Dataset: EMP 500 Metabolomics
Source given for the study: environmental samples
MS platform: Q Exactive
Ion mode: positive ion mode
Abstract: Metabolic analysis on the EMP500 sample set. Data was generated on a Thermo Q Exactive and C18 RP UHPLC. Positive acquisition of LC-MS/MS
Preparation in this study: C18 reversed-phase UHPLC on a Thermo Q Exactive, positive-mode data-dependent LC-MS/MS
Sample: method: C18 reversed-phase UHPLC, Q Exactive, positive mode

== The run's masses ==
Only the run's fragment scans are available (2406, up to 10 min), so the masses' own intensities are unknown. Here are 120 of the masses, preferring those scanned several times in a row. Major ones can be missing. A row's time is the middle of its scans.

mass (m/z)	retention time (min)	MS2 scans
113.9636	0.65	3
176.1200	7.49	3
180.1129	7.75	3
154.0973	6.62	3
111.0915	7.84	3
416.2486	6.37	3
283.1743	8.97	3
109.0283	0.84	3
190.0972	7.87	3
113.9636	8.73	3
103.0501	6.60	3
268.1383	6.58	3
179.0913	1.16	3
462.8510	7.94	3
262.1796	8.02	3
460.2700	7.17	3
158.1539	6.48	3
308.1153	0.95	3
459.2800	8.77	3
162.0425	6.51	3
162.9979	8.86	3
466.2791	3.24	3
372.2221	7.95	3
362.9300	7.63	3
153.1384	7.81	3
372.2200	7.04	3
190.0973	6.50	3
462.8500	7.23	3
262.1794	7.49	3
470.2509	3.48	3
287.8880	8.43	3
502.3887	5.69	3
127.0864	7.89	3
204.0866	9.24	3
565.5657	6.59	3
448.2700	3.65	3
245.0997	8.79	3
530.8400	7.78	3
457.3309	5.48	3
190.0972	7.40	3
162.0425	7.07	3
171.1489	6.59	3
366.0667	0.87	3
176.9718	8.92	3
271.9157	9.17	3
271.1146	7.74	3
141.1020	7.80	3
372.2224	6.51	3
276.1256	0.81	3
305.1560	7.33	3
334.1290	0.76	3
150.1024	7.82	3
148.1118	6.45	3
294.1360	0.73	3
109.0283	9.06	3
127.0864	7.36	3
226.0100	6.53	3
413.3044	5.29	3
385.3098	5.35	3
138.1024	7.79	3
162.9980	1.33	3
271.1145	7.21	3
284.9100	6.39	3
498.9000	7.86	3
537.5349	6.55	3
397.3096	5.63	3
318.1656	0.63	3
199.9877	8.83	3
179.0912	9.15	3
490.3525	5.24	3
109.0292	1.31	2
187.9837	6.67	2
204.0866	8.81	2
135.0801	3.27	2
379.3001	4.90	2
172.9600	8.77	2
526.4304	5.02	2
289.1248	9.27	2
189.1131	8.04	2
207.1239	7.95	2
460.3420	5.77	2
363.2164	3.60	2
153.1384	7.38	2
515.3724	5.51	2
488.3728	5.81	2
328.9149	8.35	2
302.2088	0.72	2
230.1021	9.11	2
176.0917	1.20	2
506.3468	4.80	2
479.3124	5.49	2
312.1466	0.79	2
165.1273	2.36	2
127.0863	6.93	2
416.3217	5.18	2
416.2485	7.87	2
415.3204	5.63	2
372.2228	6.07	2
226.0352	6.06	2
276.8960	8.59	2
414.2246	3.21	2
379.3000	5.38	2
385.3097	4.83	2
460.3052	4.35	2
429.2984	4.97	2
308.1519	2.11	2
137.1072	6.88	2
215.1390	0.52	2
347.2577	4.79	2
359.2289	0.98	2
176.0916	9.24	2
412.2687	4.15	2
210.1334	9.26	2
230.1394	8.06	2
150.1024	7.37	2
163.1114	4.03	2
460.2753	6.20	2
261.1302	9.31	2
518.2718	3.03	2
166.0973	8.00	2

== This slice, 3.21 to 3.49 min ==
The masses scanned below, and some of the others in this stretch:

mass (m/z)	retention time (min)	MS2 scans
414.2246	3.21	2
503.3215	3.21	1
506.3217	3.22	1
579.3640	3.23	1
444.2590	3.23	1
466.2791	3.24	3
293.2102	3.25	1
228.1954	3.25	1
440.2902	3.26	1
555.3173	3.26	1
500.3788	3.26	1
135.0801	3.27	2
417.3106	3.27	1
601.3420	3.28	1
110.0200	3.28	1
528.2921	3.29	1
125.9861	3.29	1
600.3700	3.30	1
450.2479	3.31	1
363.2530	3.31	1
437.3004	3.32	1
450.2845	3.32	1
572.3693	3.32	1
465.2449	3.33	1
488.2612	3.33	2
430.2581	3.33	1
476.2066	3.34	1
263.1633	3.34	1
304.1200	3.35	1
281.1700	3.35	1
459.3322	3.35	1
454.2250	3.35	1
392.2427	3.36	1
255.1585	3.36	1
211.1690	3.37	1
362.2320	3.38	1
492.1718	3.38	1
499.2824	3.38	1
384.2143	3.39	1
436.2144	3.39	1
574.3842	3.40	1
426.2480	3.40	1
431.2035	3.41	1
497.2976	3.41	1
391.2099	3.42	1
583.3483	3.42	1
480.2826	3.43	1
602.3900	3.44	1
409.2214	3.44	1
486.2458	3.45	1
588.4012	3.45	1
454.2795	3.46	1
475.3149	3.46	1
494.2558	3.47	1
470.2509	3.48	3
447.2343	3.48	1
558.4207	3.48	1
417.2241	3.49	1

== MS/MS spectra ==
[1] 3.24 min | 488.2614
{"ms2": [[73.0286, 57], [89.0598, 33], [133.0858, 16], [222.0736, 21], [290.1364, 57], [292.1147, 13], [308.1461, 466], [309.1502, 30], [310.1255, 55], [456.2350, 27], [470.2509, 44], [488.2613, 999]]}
Likely formula C25H39NO7 ([M+Na]+, ion C25H39NNaO7+). Confidence 0.92.
Annotated peaks: 488.2613: precursor; 470.2509: C25H37NNaO6+ (loss of H2O); 456.2350: C24H35NNaO6+ (loss of CH4O); 310.1255: C13H21NNaO6+; 308.1461: C14H23NNaO5+; 290.1364: C14H21NNaO4+; 222.0736: C9H13NNaO4+; 73.0286: C3H5O2+

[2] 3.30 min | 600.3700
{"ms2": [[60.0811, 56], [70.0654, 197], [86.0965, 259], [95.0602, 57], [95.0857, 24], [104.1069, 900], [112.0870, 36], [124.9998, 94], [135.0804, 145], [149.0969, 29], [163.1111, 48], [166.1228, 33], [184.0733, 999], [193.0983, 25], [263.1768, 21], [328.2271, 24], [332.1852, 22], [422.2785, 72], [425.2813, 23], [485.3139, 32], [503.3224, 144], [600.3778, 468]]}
Fragments with one fitting formula: 135.0804 C9H11O+, 104.1069 C5H14NO+, 95.0602 C5H7N2+, 86.0965 C5H12N+, 70.0654 C4H8N+, 60.0811 C3H10N+.

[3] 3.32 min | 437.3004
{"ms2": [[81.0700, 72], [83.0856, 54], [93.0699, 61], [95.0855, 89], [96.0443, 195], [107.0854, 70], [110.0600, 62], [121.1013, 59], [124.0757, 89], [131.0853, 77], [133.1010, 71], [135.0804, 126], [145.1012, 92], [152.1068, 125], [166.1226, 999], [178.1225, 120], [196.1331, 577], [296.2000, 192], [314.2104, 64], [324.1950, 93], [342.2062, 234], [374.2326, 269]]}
Ion formula probably C24H41N2O5+. Confidence 0.69.
Structure candidates for C24H40N2O5 [M+H]+, most likely first: CCCCC(NC(=O)C(CC(C)C)NC(=O)OCC1CCCCC1)C(O)c1c(C)c1=O 0.14; other 0.86
Annotated peaks: 374.2326: C22H32NO4+; 342.2062: C21H28NO3+; 324.1950: C21H26NO2+; 196.1331: C11H18NO2+; 178.1225: C11H16NO+; 166.1226: C10H16NO+; 152.1068: C9H14NO+; 145.1012: C11H13+; 135.0804: C9H11O+; 133.1010: C10H13+; 131.0853: C10H11+; 124.0757: C7H10NO+; 121.1013: C9H13+; 110.0600: C6H8NO+; 107.0854: C8H11+; 96.0443: C5H6NO+; 95.0855: C7H11+; 93.0699: C7H9+; 83.0856: C6H11+; 81.0700: C6H9+

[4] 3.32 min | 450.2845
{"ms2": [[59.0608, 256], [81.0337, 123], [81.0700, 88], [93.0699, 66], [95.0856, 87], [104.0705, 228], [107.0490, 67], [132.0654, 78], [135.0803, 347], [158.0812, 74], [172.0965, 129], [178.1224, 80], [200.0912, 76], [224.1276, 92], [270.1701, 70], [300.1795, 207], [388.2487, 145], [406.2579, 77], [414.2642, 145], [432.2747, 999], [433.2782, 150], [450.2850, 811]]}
The ion is C25H40NO6+. Confidence 1.00.
Annotated peaks: 450.2850: precursor; 432.2747: C25H38NO5+ (loss of H2O); 414.2642: C25H36NO4+ (loss of 2 H2O); 406.2579: C23H36NO5+ (loss of C2H4O); 388.2487: C23H34NO4+ (loss of C2H6O2); 300.1795: C15H26NO5+; 270.1701: C14H24NO4+; 224.1276: C12H18NO3+; 200.0912: C9H14NO4+; 178.1224: C11H16NO+; 172.0965: C8H14NO3+; 158.0812: C7H12NO3+; 135.0803: C9H11O+; 132.0654: C5H10NO3+; 107.0490: C7H7O+; 104.0705: C4H10NO2+; 95.0856: C7H11+; 93.0699: C7H9+; 81.0700: C6H9+; 81.0337: C5H5O+

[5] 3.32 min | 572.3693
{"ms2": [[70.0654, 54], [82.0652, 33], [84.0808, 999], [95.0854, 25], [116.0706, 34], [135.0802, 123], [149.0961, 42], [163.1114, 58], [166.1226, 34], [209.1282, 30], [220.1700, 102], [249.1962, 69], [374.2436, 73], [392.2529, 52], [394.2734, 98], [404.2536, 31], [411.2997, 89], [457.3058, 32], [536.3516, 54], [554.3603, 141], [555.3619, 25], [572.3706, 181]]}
Losses from the precursor: H2O to 554.3603. Tentative formulas, best first: C32H50N3O6+, score 0.63. Top candidate: [M+H]+ of C32H49N3O6. If C32H50N3O6+: fragments: 554.3603 C32H48N3O5+, 411.2997 C26H39N2O2+, 394.2734 C26H36NO2+, 392.2529 C21H34N3O4+, 374.2436 C21H32N3O3+, 249.1962 C15H25N2O+, 220.1700 C14H22NO+, 163.1114 C11H15O+, 149.0961 C10H13O+, 135.0802 C9H11O+, 84.0808 C5H10N+, 70.0654 C4H8N+.

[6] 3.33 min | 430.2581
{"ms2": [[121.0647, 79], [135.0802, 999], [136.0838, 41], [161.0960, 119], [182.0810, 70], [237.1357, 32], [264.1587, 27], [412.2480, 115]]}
The ion is C25H36NO5+. Confidence 1.00.
Annotated peaks: 412.2480: C25H34NO4+ (loss of H2O); 182.0810: C9H12NO3+; 161.0960: C11H13O+; 135.0802: C9H11O+; 121.0647: C8H9O+

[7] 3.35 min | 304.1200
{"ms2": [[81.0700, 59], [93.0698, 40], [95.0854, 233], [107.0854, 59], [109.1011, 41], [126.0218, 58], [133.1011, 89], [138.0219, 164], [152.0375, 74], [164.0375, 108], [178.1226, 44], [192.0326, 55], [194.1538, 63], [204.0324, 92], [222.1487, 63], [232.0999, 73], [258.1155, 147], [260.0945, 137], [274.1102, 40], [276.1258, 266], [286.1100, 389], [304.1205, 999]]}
The ion is C13H22NO5S+. Confidence 0.99.
Annotated peaks: 304.1205: precursor; 286.1100: C13H20NO4S+ (loss of H2O); 276.1258: C12H22NO4S+ (loss of CO); 274.1102: C12H20NO4S+ (loss of CH2O); 260.0945: C11H18NO4S+ (loss of C2H4O); 258.1155: C12H20NO3S+ (loss of CH2O2); 232.0999: C10H18NO3S+ (loss of C3H4O2); 222.1487: C13H20NO2+ (loss of H2O3S); 204.0324: C7H10NO4S+; 194.1538: C12H20NO+; 192.0326: C6H10NO4S+; 178.1226: C11H16NO+; 164.0375: C5H10NO3S+; 152.0375: C4H10NO3S+; 138.0219: C3H8NO3S+; 133.1011: C10H13+; 126.0218: C2H8NO3S+; 109.1011: C8H13+; 107.0854: C8H11+; 95.0854: C7H11+; 93.0698: C7H9+; 81.0700: C6H9+

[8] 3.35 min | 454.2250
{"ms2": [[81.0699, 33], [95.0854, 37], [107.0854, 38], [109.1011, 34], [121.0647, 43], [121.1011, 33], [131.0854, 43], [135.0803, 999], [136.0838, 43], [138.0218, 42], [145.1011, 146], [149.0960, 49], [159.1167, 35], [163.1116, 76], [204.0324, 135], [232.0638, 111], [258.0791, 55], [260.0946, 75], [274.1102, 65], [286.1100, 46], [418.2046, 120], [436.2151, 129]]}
Ion formula probably C23H36NO6S+. Confidence 0.85.
Annotated peaks: 436.2151: C23H34NO5S+ (loss of H2O); 418.2046: C23H32NO4S+ (loss of 2 H2O); 286.1100: C13H20NO4S+; 274.1102: C12H20NO4S+; 260.0946: C11H18NO4S+; 258.0791: C11H16NO4S+; 232.0638: C9H14NO4S+; 204.0324: C7H10NO4S+; 163.1116: C11H15O+; 149.0960: C10H13O+; 145.1011: C11H13+; 138.0218: C3H8NO3S+; 135.0803: C9H11O+; 131.0854: C10H11+; 121.0647: C8H9O+

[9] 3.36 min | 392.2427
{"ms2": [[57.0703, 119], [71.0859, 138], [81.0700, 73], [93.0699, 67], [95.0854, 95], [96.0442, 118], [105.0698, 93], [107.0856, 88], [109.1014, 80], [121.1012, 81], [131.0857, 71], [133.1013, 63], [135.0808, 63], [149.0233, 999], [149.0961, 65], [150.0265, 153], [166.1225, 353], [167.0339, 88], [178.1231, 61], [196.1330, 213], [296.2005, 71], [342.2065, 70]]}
Likely formula C22H33NO5 ([M+H]+, ion C22H34NO5+). Confidence 0.88.
Annotated peaks: 342.2065: C21H28NO3+; 296.2005: C20H26NO+; 196.1330: C11H18NO2+; 178.1231: C11H16NO+; 167.0339: C8H7O4+; 166.1225: C10H16NO+; 149.0961: C10H13O+; 149.0233: C8H5O3+; 135.0808: C9H11O+; 133.1013: C10H13+; 131.0857: C10H11+; 121.1012: C9H13+; 109.1014: C8H13+; 107.0856: C8H11+; 105.0698: C8H9+; 96.0442: C5H6NO+; 95.0854: C7H11+; 93.0699: C7H9+; 81.0700: C6H9+; 71.0859: C5H11+; 57.0703: C4H9+

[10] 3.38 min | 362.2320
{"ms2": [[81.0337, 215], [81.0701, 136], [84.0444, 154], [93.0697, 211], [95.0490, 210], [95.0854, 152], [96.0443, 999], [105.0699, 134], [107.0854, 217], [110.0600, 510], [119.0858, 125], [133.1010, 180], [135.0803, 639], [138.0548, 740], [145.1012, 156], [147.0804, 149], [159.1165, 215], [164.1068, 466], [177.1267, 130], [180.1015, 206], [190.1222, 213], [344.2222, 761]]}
Likely formula C21H31NO4 ([M+H]+, ion C21H32NO4+). Confidence 0.92.
Annotated peaks: 344.2222: C21H30NO3+ (loss of H2O); 190.1222: C12H16NO+; 180.1015: C10H14NO2+; 177.1267: C12H17O+; 164.1068: C10H14NO+; 159.1165: C12H15+; 147.0804: C10H11O+; 145.1012: C11H13+; 138.0548: C7H8NO2+; 135.0803: C9H11O+; 133.1010: C10H13+; 119.0858: C9H11+; 110.0600: C6H8NO+; 107.0854: C8H11+; 105.0699: C8H9+; 96.0443: C5H6NO+; 95.0854: C7H11+; 95.0490: C6H7O+; 93.0697: C7H9+; 84.0444: C4H6NO+; 81.0701: C6H9+; 81.0337: C5H5O+

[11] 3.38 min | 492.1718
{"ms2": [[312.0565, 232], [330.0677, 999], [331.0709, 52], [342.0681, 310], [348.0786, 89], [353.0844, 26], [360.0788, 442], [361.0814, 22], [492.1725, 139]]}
No confident match or formula.

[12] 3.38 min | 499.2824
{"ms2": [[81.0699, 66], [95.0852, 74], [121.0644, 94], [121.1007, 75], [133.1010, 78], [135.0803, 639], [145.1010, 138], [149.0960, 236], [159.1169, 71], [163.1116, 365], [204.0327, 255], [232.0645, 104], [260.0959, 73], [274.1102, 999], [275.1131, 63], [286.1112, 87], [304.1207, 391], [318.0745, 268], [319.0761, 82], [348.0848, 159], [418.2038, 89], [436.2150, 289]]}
Fragments with one fitting formula: 163.1116 C11H15O+, 159.1169 C12H15+, 149.0960 C10H13O+, 145.1010 C11H13+, 135.0803 C9H11O+, 133.1010 C10H13+, 121.1007 C9H13+, 95.0852 C7H11+, 81.0699 C6H9+. Tentative formulas, best first: C25H43N2O6S+, score 0.46.

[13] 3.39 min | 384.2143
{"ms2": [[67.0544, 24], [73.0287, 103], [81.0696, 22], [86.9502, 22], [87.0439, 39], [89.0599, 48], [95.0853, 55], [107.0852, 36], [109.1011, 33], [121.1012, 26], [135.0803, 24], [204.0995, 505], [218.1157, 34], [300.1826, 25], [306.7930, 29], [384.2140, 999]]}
Appears at about the same time as scan 10, and the two masses fit one molecule, C21H31NO4, as [M+H]+ there and [M+Na]+ here. The ion is then C21H31NNaO4+.
Annotated peaks: 384.2140: precursor; 218.1157: C11H17NNaO2+; 204.0995: C10H15NNaO2+; 135.0803: C9H11O+; 121.1012: C9H13+; 109.1011: C8H13+; 107.0852: C8H11+; 95.0853: C7H11+; 87.0439: C4H7O2+; 81.0696: C6H9+; 73.0287: C3H5O2+; 67.0544: C5H7+

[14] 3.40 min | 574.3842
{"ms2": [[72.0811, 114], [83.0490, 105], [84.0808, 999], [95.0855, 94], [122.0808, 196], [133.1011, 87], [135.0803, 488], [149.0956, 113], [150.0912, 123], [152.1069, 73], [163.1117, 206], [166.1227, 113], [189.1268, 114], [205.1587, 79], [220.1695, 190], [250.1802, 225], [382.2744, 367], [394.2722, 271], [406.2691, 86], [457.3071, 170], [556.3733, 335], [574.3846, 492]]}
The ion is C32H52N3O6+. Confidence 0.98.
Annotated peaks: 574.3846: precursor; 556.3733: C32H50N3O5+ (loss of H2O); 457.3071: C27H41N2O4+; 406.2691: C22H36N3O4+; 394.2722: C26H36NO2+; 382.2744: C25H36NO2+; 250.1802: C15H24NO2+; 220.1695: C14H22NO+; 205.1587: C14H21O+; 189.1268: C13H17O+; 166.1227: C10H16NO+; 163.1117: C11H15O+; 152.1069: C9H14NO+; 150.0912: C9H12NO+; 149.0956: C10H13O+; 135.0803: C9H11O+; 133.1011: C10H13+; 122.0808: C4H12NO3+; 95.0855: C7H11+; 84.0808: C5H10N+; 83.0490: C5H7O+; 72.0811: C4H10N+

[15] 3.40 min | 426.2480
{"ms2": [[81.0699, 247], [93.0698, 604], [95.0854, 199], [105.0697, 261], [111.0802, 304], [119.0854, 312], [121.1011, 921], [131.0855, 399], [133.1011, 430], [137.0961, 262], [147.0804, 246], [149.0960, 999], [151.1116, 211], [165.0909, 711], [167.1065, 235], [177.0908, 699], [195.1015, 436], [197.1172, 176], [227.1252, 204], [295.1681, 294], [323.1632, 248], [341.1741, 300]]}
Likely formula C22H32O7 ([M+NH4]+, ion C22H36NO7+). Confidence 0.97.
Annotated peaks: 341.1741: C21H25O4+; 323.1632: C21H23O3+; 295.1681: C20H23O2+; 197.1172: C11H17O3+; 195.1015: C11H15O3+; 177.0908: C11H13O2+; 167.1065: C10H15O2+; 165.0909: C10H13O2+; 151.1116: C10H15O+; 149.0960: C10H13O+; 147.0804: C10H11O+; 137.0961: C9H13O+; 133.1011: C10H13+; 131.0855: C10H11+; 121.1011: C9H13+; 119.0854: C9H11+; 111.0802: C7H11O+; 105.0697: C8H9+; 95.0854: C7H11+; 93.0698: C7H9+; 81.0699: C6H9+

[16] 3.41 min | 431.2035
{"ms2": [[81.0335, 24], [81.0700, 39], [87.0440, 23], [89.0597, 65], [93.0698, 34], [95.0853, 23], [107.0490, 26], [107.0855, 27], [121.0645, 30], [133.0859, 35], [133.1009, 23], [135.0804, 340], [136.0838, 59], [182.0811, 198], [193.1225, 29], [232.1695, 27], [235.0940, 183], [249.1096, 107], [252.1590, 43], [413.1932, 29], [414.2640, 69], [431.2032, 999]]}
Appears at about the same time as scan 15, and together they fit one molecule, C22H32O7, as [M+NH4]+ there and [M+Na]+ here. So this ion is probably C22H32NaO7+.
Annotated peaks: 431.2032: precursor; 413.1932: C22H30NaO6+ (loss of H2O); 249.1096: C12H18NaO4+; 235.0940: C11H16NaO4+; 193.1225: C12H17O2+; 135.0804: C9H11O+; 133.1009: C10H13+; 133.0859: C6H13O3+; 121.0645: C8H9O+; 107.0855: C8H11+; 107.0490: C7H7O+; 95.0853: C7H11+; 93.0698: C7H9+; 89.0597: C4H9O2+; 87.0440: C4H7O2+; 81.0700: C6H9+; 81.0335: C5H5O+

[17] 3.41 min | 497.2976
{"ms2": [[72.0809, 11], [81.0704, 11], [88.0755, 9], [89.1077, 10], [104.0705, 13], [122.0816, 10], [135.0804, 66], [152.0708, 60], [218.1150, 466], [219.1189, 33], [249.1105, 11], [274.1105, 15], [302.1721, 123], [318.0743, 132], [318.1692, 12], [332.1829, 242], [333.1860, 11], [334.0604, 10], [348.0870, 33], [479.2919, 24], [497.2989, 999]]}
Ion formula probably C27H42N2NaO5+. Another ion of the same compound would help confirm this. Confidence 0.80.
Annotated peaks: 497.2989: precursor; 332.1829: C17H27NNaO4+; 302.1721: C16H25NNaO3+; 218.1150: C11H17NNaO2+; 152.0708: C8H10NO2+; 135.0804: C9H11O+

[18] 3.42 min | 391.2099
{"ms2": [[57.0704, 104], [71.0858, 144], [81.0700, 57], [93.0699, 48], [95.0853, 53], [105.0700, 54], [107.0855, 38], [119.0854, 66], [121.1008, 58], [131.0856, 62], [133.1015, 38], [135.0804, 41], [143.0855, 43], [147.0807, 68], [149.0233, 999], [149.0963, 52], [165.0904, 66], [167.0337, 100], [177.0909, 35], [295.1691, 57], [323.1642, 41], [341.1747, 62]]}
Likely formula C22H30O6 ([M+H]+, ion C22H31O6+). Confidence 0.87.
Annotated peaks: 341.1747: C21H25O4+; 323.1642: C21H23O3+; 295.1691: C20H23O2+; 167.0337: C8H7O4+; 165.0904: C10H13O2+; 149.0963: C10H13O+; 149.0233: C8H5O3+; 147.0807: C10H11O+; 143.0855: C11H11+; 135.0804: C9H11O+; 131.0856: C10H11+; 121.1008: C9H13+; 119.0854: C9H11+; 105.0700: C8H9+; 95.0853: C7H11+; 93.0699: C7H9+; 81.0700: C6H9+; 71.0858: C5H11+; 57.0704: C4H9+

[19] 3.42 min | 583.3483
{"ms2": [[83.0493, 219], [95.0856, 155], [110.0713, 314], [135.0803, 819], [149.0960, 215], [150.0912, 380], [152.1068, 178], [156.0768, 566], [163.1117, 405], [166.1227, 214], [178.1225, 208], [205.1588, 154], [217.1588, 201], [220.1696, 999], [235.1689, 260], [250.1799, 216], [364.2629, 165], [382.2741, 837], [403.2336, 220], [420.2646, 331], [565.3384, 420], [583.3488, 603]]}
Likely formula C32H46N4O6 ([M+H]+, ion C32H47N4O6+). Confidence 0.79.
Annotated peaks: 583.3488: precursor; 565.3384: C32H45N4O5+ (loss of H2O); 420.2646: C26H34N3O2+; 403.2336: C21H31N4O4+; 382.2741: C25H36NO2+; 364.2629: C25H34NO+; 250.1799: C15H24NO2+; 235.1689: C15H23O2+; 220.1696: C14H22NO+; 217.1588: C15H21O+; 205.1588: C14H21O+; 178.1225: C11H16NO+; 166.1227: C10H16NO+; 163.1117: C11H15O+; 156.0768: C6H10N3O2+; 152.1068: C9H14NO+; 150.0912: C9H12NO+; 149.0960: C10H13O+; 135.0803: C9H11O+; 110.0713: C5H8N3+; 95.0856: C7H11+; 83.0493: C5H7O+

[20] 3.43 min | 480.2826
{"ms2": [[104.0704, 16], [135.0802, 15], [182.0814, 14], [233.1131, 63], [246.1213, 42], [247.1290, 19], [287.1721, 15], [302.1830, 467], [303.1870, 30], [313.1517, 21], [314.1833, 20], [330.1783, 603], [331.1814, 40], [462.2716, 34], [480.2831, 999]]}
Likely formula C26H39N3O4 ([M+Na]+, ion C26H39N3NaO4+). Confidence 0.72.
Annotated peaks: 480.2831: precursor; 462.2716: C26H37N3NaO3+ (loss of H2O); 330.1783: C16H25N3NaO3+; 302.1830: C15H25N3NaO2+; 246.1213: C11H17N3NaO2+; 233.1131: C10H16N3NaO2+•

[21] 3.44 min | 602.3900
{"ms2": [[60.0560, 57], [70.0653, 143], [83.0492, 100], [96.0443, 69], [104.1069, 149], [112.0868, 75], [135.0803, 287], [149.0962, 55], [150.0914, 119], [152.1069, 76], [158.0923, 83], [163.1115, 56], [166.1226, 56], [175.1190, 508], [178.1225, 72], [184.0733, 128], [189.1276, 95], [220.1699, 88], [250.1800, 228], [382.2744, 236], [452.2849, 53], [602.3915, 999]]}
Fragments with one fitting formula: 166.1226 C10H16NO+, 163.1115 C11H15O+, 158.0923 C6H12N3O2+, 152.1069 C9H14NO+, 150.0914 C9H12NO+, 149.0962 C10H13O+, 135.0803 C9H11O+, 112.0868 C5H10N3+, 104.1069 C5H14NO+, 96.0443 C5H6NO+, 83.0492 C5H7O+, 70.0653 C4H8N+. Tentative formulas, best first: C32H52N5O6+, score 0.16.

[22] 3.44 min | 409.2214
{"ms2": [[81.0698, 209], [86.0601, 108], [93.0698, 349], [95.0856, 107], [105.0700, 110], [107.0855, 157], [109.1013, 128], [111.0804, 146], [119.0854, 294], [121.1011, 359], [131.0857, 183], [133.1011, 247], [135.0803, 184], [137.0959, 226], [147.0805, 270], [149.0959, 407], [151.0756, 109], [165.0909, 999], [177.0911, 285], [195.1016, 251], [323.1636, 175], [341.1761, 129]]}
Elutes with scan 15, and the two masses fit one molecule, C22H32O7, as [M+NH4]+ there and [M+H]+ here. So this ion is probably C22H33O7+.
Annotated peaks: 341.1761: C21H25O4+; 323.1636: C21H23O3+; 195.1016: C11H15O3+; 177.0911: C11H13O2+; 165.0909: C10H13O2+; 151.0756: C9H11O2+; 149.0959: C10H13O+; 147.0805: C10H11O+; 137.0959: C9H13O+; 135.0803: C9H11O+; 133.1011: C10H13+; 131.0857: C10H11+; 121.1011: C9H13+; 119.0854: C9H11+; 111.0804: C7H11O+; 109.1013: C8H13+; 107.0855: C8H11+; 105.0700: C8H9+; 95.0856: C7H11+; 93.0698: C7H9+; 81.0698: C6H9+

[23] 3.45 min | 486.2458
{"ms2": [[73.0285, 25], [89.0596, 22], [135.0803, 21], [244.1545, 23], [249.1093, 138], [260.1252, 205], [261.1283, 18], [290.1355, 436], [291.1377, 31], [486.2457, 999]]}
Ion formula probably C25H37NNaO7+. Confidence 0.64.
Annotated peaks: 486.2457: precursor; 290.1355: C14H21NNaO4+; 260.1252: C13H19NNaO3+; 249.1093: C12H18NaO4+; 244.1545: C12H22NO4+; 135.0803: C9H11O+; 73.0285: C3H5O2+

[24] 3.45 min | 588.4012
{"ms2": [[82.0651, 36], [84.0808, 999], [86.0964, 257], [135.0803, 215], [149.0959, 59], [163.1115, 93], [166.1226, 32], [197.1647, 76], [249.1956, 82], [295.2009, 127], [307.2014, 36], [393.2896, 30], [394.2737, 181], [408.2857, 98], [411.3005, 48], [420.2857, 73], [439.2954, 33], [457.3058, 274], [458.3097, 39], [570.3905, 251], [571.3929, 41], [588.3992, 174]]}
Ion formula probably C33H54N3O6+. This scan alone may not settle the call. Confidence 0.73.
Annotated peaks: 588.3992: precursor; 570.3905: C33H52N3O5+ (loss of H2O); 457.3058: C27H41N2O4+; 420.2857: C23H38N3O4+; 411.3005: C26H39N2O2+; 408.2857: C22H38N3O4+; 394.2737: C26H36NO2+; 295.2009: C16H27N2O3+; 249.1956: C15H25N2O+; 197.1647: C11H21N2O+; 163.1115: C11H15O+; 149.0959: C10H13O+; 135.0803: C9H11O+; 86.0964: C5H12N+; 84.0808: C5H10N+

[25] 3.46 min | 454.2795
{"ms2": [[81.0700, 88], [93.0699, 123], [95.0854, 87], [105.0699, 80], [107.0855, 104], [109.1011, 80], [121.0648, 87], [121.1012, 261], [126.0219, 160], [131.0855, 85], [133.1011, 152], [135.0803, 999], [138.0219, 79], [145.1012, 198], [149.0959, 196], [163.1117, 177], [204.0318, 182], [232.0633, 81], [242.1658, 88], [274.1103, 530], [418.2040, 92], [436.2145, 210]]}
Likely formula C24H36O7 ([M+NH4]+, ion C24H40NO7+). Confidence 0.77.
Annotated peaks: 163.1117: C11H15O+; 149.0959: C10H13O+; 145.1012: C11H13+; 135.0803: C9H11O+; 133.1011: C10H13+; 131.0855: C10H11+; 121.1012: C9H13+; 121.0648: C8H9O+; 109.1011: C8H13+; 107.0855: C8H11+; 105.0699: C8H9+; 95.0854: C7H11+; 93.0699: C7H9+; 81.0700: C6H9+

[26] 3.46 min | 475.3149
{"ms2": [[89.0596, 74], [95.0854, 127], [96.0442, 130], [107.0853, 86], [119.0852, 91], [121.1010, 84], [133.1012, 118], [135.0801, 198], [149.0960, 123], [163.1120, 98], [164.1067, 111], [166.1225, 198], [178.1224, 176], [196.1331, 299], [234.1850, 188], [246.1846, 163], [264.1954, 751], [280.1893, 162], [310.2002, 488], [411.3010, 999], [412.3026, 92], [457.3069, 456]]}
Ion formula probably C27H43N2O5+. Confidence 0.83.
Annotated peaks: 457.3069: C27H41N2O4+ (loss of H2O); 411.3010: C26H39N2O2+ (loss of CH2O2 + H2O); 310.2002: C17H28NO4+; 264.1954: C16H26NO2+; 246.1846: C16H24NO+; 234.1850: C15H24NO+; 196.1331: C11H18NO2+; 178.1224: C11H16NO+; 166.1225: C10H16NO+; 164.1067: C10H14NO+; 163.1120: C11H15O+; 149.0960: C10H13O+; 135.0801: C9H11O+; 133.1012: C10H13+; 121.1010: C9H13+; 119.0852: C9H11+; 107.0853: C8H11+; 96.0442: C5H6NO+; 95.0854: C7H11+

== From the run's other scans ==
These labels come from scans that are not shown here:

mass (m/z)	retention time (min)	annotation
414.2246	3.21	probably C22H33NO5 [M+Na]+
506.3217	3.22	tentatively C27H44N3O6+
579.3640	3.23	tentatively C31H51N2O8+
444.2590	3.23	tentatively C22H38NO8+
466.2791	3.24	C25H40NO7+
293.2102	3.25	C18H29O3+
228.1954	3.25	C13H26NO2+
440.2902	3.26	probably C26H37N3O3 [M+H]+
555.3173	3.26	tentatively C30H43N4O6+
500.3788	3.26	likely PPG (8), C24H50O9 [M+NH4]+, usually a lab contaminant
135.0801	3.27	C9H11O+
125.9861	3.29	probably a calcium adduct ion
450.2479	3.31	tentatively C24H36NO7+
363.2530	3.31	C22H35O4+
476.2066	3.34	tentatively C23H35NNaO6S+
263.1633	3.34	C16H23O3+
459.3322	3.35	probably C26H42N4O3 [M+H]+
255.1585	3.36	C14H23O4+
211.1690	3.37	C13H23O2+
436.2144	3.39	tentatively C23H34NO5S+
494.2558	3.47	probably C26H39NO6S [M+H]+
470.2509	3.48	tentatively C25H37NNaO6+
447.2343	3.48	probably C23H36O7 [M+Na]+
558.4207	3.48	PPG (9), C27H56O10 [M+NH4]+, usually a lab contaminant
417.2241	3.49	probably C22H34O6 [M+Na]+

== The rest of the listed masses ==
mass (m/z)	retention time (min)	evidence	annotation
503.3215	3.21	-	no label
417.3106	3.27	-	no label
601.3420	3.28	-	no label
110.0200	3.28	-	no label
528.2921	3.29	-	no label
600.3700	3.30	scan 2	no label
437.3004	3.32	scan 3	tentatively C24H41N2O5+
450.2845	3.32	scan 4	C25H40NO6+
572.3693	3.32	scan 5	no label
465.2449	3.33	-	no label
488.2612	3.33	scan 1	probably C25H39NO7 [M+Na]+
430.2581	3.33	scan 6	C25H36NO5+
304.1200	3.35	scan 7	C13H22NO5S+
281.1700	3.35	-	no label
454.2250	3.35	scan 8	tentatively C23H36NO6S+
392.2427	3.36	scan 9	probably C22H33NO5 [M+H]+
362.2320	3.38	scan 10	probably C21H31NO4 [M+H]+
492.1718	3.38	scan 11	no label
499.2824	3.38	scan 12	no label
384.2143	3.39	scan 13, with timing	probably [M+Na]+ of the molecule that gives 362.2320 (C21H31NO4)
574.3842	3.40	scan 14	C32H52N3O6+
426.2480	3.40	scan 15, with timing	probably [M+NH4]+ of the molecule that gives 409.2214 (C22H32O7)
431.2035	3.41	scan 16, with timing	probably [M+Na]+ of the molecule that gives 409.2214 (C22H32O7)
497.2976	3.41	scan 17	tentatively C27H42N2NaO5+
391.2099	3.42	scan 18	probably C22H30O6 [M+H]+
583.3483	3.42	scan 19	probably C32H46N4O6 [M+H]+
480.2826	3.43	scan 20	probably C26H39N3O4 [M+Na]+
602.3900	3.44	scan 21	no label
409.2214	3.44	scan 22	probably C22H32O7 [M+H]+
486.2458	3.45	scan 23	tentatively C25H37NNaO7+
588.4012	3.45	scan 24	tentatively C33H54N3O6+
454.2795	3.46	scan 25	probably C24H36O7 [M+NH4]+
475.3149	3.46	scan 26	tentatively C27H43N2O5+

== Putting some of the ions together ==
- At 3.38 min, 2 masses probably come from one molecule, C21H31NO4: 362.2320 [M+H]+ and 384.2143 [M+Na]+.
- At 3.44 min, 3 masses probably come from one molecule, C22H32O7: 409.2214 [M+H]+, 431.2035 [M+Na]+ and 426.2480 [M+NH4]+.